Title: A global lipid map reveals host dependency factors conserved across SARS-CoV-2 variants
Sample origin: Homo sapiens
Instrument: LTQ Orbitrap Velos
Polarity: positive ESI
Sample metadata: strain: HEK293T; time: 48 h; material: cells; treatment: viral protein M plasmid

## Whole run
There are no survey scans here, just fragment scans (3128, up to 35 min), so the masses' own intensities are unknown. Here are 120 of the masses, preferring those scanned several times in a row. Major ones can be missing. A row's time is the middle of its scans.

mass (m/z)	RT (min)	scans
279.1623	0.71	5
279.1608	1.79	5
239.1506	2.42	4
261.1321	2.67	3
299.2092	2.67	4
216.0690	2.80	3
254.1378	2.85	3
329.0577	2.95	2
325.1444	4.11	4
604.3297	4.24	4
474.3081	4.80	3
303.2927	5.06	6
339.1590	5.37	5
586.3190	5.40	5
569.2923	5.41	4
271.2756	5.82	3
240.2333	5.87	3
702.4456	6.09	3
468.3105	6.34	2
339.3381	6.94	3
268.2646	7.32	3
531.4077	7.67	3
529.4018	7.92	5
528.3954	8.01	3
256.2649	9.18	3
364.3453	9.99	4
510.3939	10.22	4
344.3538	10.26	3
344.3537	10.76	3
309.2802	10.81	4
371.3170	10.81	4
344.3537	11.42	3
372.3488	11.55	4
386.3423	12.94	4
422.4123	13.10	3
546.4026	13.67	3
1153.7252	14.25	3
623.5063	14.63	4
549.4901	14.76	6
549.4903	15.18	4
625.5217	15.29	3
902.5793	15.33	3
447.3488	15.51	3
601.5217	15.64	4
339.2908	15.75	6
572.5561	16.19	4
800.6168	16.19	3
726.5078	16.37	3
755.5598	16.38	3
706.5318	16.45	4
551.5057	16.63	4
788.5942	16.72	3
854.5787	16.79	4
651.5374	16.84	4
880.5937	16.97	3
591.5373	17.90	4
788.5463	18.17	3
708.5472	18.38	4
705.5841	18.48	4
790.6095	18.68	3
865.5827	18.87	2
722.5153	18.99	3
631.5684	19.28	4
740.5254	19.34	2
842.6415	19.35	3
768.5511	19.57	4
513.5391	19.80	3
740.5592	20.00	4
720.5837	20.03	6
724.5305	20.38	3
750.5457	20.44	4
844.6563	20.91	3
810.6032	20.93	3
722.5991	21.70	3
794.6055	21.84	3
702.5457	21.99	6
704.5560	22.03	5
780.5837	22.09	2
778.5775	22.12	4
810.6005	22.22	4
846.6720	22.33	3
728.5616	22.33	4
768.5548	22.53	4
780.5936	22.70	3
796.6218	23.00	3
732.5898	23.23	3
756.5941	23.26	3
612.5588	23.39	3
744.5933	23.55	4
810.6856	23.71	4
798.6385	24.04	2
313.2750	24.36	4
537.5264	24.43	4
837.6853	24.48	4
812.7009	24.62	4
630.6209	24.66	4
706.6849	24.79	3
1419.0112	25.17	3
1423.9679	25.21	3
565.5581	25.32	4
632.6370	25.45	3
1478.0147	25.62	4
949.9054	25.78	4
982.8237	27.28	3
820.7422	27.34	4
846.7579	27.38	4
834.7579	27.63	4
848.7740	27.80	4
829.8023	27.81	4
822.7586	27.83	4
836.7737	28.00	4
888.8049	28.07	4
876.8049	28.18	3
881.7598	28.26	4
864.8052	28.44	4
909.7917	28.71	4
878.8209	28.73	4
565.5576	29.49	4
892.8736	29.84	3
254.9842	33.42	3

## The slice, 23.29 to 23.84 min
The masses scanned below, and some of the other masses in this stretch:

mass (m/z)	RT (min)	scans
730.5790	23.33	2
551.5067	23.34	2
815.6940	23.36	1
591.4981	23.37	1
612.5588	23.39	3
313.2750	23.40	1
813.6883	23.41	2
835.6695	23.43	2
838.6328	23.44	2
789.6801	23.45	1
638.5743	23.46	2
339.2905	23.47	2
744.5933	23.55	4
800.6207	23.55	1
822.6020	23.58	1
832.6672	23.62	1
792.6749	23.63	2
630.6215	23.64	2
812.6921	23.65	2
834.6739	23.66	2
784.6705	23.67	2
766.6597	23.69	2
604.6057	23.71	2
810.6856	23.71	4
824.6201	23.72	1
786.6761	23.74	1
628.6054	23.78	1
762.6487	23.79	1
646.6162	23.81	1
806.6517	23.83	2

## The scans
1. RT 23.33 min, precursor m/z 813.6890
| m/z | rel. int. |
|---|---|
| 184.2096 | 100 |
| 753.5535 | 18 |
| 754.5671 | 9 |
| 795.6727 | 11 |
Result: Composition C47H94N2O6P+; not identified further. This scan alone may not settle the call. Some main peaks are unassigned, so the spectrum may be mixed.

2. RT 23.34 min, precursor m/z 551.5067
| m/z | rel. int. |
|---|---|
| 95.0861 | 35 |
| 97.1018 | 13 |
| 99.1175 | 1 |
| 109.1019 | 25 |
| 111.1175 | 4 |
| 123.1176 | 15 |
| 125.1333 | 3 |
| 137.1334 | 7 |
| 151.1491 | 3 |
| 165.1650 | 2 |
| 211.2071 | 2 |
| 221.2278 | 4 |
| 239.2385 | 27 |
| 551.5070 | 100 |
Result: Composition C35H67O4+; not identified further. Likely class: Glycerolipids.
Fragment ions: 551.5070 precursor; 239.2385 C16H31O+; 221.2278 C16H29+; 211.2071 C14H27O+; 165.1650 C12H21+; 151.1491 C11H19+; 137.1334 C10H17+; 125.1333 C9H17+; 123.1176 C9H15+; 111.1175 C8H15+; 109.1019 C8H13+; 97.1018 C7H13+; 95.0861 C7H11+

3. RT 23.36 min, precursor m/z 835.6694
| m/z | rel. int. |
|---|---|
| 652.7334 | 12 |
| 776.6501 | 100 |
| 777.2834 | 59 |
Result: Tentative composition C47H93N2NaO6P+. This scan alone may not settle the call.

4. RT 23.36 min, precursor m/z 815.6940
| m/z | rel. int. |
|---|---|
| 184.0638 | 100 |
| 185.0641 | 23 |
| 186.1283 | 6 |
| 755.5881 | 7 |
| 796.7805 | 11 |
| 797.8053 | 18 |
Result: Tentatively the lipid SM 42:2;O2 (C47H93N2O6P, [M+H]+). What was isolated is the M+2 isotope of that ion.

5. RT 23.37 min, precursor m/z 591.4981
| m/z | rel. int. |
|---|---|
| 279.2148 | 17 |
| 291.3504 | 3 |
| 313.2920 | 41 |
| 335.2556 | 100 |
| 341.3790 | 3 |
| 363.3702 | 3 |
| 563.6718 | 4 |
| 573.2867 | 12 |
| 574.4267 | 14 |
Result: Composition C35H68NaO5+; not identified further. Another ion of the same compound would help confirm this.

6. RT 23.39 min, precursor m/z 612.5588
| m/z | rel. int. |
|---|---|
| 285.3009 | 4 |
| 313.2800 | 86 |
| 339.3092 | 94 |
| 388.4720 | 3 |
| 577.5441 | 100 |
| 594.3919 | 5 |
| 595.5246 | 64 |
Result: Composition C37H74NO5+; not identified further.

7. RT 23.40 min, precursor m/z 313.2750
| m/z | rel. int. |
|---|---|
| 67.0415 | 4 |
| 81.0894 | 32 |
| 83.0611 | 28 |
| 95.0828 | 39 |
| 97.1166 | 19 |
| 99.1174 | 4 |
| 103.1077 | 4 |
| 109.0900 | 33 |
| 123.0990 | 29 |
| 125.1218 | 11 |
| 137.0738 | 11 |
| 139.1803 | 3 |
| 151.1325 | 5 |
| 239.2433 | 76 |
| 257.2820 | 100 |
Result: Composition C19H37O3+; not identified further. This scan alone may not settle the call. Some main peaks are unassigned, so the spectrum may be mixed.

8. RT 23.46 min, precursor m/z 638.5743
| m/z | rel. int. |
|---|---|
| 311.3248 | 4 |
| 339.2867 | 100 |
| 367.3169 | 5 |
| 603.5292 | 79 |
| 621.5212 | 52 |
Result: Composition C39H76NO5+; not identified further.

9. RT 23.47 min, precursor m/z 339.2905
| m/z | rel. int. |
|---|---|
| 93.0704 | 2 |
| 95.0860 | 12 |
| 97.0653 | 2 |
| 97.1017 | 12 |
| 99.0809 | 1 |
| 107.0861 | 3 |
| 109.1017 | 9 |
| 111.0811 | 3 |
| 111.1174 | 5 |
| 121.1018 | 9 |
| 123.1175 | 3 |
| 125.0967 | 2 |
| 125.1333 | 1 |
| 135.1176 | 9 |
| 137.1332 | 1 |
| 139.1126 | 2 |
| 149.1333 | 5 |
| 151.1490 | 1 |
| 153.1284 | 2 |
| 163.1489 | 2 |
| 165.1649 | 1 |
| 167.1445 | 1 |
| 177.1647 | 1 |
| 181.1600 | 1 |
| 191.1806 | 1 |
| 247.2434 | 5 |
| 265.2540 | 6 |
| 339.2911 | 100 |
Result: Composition C21H39O3+; not identified further. May be an in-source fragment.
Fragment ions: 339.2911 precursor; 265.2540 C18H33O+ (loss of C3H6O2); 247.2434 C18H31+ (loss of C3H8O3); 191.1806 C14H23+; 181.1600 C12H21O+; 177.1647 C13H21+; 167.1445 C11H19O+; 165.1649 C12H21+; 163.1489 C12H19+; 153.1284 C10H17O+; 151.1490 C11H19+; 149.1333 C11H17+; 139.1126 C9H15O+; 137.1332 C10H17+; 135.1176 C10H15+; 125.1333 C9H17+; 125.0967 C8H13O+; 123.1175 C9H15+; 121.1018 C9H13+; 111.1174 C8H15+; 111.0811 C7H11O+; 109.1017 C8H13+; 107.0861 C8H11+; 99.0809 C6H11O+; 97.1017 C7H13+; 97.0653 C6H9O+; 95.0860 C7H11+; 93.0704 C7H9+

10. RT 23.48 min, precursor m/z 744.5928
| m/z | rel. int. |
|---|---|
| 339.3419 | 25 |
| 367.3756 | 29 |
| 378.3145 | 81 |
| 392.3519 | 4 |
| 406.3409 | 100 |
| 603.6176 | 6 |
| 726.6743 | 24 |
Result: Composition C42H83NO7P+; not identified further. This scan alone may not settle the call.

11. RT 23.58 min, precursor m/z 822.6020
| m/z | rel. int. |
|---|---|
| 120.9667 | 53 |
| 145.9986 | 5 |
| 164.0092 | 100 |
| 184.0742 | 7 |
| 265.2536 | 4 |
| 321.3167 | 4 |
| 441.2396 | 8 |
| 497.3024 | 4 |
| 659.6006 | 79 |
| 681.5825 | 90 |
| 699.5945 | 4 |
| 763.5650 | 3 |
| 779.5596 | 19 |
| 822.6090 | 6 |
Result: Composition C45H86NNaO8P+; not identified further. Likely class: Glycerophospholipids.
Fragment ions: 822.6090 precursor; 779.5596 C43H81NaO8P+ (loss of C2H5N); 699.5945 C43H80NaO5+; 659.6006 C43H79O4+; 441.2396 C21H39NaO6P+; 164.0092 C2H8NNaO4P+; 145.9986 C2H6NNaO3P+

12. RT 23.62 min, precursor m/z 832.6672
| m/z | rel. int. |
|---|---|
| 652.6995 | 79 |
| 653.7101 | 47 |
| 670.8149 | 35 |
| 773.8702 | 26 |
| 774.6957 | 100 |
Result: Tentative composition C48H91NNaO8+. Another ion of the same compound would help confirm this.

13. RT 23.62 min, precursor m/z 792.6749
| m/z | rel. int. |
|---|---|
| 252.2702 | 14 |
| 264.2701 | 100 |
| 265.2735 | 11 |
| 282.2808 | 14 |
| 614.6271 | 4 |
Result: Likely the lipid HexCer 42:2;O2 (C48H91NO8, [M+H-H2O]+).
Fragment ions: 282.2808 C18H36NO+; 264.2701 C18H34N+; 252.2702 C17H34N+

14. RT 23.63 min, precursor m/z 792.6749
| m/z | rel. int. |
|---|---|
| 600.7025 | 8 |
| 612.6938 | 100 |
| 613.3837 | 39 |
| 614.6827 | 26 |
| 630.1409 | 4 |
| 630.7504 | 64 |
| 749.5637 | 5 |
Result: Composition C48H90NO7+; not identified further. This scan alone may not settle the call. Some main peaks are unassigned, so the spectrum may be mixed.

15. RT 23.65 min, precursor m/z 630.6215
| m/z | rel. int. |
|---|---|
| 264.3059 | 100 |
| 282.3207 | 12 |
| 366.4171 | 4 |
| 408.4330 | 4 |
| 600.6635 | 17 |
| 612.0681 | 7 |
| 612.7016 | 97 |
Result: Reads as inorganic or metal-containing ion.

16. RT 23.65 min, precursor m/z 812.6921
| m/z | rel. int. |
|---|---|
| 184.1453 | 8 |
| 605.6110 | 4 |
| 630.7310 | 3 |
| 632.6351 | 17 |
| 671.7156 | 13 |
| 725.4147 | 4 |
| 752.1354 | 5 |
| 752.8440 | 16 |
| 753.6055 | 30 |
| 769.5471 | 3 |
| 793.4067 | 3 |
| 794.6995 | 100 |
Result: Tentative composition C48H92NO8+. What was isolated is the M+2 isotope of that ion.

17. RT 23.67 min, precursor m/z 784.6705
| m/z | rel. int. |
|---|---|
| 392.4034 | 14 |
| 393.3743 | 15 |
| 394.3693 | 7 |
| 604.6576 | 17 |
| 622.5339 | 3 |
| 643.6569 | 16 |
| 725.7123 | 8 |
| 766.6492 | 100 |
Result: Tentative composition C46H90NO8+. This scan alone may not settle the call.

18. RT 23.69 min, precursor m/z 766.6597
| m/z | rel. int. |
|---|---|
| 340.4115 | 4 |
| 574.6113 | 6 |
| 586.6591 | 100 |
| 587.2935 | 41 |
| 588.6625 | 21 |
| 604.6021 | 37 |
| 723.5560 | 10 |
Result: Composition C46H88NO7+; not identified further. This scan alone may not settle the call.

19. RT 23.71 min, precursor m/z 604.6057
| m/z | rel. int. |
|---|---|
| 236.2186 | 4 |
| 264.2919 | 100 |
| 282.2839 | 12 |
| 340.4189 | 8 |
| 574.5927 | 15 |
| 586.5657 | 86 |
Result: Tentative composition C40H78NO2+. This scan alone may not settle the call. Some main peaks are unassigned, so the spectrum may be mixed.

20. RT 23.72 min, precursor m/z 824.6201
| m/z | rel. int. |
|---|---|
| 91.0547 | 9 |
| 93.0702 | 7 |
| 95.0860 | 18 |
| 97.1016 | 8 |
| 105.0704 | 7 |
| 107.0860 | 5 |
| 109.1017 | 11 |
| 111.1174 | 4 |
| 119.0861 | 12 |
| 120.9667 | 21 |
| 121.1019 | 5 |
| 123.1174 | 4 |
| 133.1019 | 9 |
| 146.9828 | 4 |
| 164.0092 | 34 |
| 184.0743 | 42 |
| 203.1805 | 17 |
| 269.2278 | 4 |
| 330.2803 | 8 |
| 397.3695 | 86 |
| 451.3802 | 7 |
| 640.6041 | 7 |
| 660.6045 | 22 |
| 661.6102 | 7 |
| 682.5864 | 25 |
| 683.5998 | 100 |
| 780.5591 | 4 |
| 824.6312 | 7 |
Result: Composition C47H87NO8P+; not identified further. Likely class: Glycerophospholipids.
Fragment ions: 780.5591 C44H79NO8P+ (loss of C3H8); 683.5998 C45H79O4+; 640.6041 C43H78NO2+; 451.3802 C28H51O4+; 397.3695 C25H49O3+; 330.2803 C22H36NO+; 269.2278 C20H29+; 203.1805 C15H23+; 184.0743 C5H15NO4P+; 133.1019 C10H13+; 123.1174 C9H15+; 121.1019 C9H13+; 119.0861 C9H11+; 111.1174 C8H15+; 109.1017 C8H13+; 107.0860 C8H11+; 105.0704 C8H9+; 97.1016 C7H13+; 95.0860 C7H11+; 93.0702 C7H9+; 91.0547 C7H7+

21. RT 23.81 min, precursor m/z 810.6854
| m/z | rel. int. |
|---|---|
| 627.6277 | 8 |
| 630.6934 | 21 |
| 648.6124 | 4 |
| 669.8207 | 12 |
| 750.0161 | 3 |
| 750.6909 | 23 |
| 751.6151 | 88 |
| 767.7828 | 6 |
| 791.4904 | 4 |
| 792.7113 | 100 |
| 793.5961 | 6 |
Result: Tentative composition C48H92NO8+.

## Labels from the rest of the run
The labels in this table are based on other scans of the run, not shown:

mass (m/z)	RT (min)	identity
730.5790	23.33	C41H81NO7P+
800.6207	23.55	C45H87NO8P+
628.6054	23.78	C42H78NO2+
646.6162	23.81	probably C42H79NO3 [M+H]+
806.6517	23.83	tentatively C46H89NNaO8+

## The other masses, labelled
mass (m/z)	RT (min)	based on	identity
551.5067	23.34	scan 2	C35H67O4+
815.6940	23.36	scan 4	perhaps an isotope peak of C47H94N2O6P+
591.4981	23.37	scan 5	probably C35H68NaO5+
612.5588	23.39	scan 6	probably C37H74NO5+
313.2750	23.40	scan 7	probably C19H37O3+ (the spectrum may be mixed)
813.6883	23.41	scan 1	probably C47H94N2O6P+ (the spectrum may be mixed)
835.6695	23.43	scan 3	tentatively C47H93N2NaO6P+
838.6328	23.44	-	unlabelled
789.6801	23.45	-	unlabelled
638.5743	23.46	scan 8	probably C39H76NO5+
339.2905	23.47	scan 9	C21H39O3+
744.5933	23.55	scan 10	probably C42H83NO7P+
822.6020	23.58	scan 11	C45H86NNaO8P+
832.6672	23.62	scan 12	tentatively C48H91NNaO8+
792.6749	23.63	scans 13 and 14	likely HexCer 42:2;O2, C48H91NO8 [M+H-H2O]+
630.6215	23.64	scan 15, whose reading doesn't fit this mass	unlabelled
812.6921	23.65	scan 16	perhaps an isotope peak of C48H92NO8+
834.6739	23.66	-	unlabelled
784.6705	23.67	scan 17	tentatively C46H90NO8+
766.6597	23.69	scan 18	probably C46H88NO7+
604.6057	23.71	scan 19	tentatively C40H78NO2+ (the spectrum may be mixed)
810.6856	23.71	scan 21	tentatively C48H92NO8+
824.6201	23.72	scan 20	C47H87NO8P+
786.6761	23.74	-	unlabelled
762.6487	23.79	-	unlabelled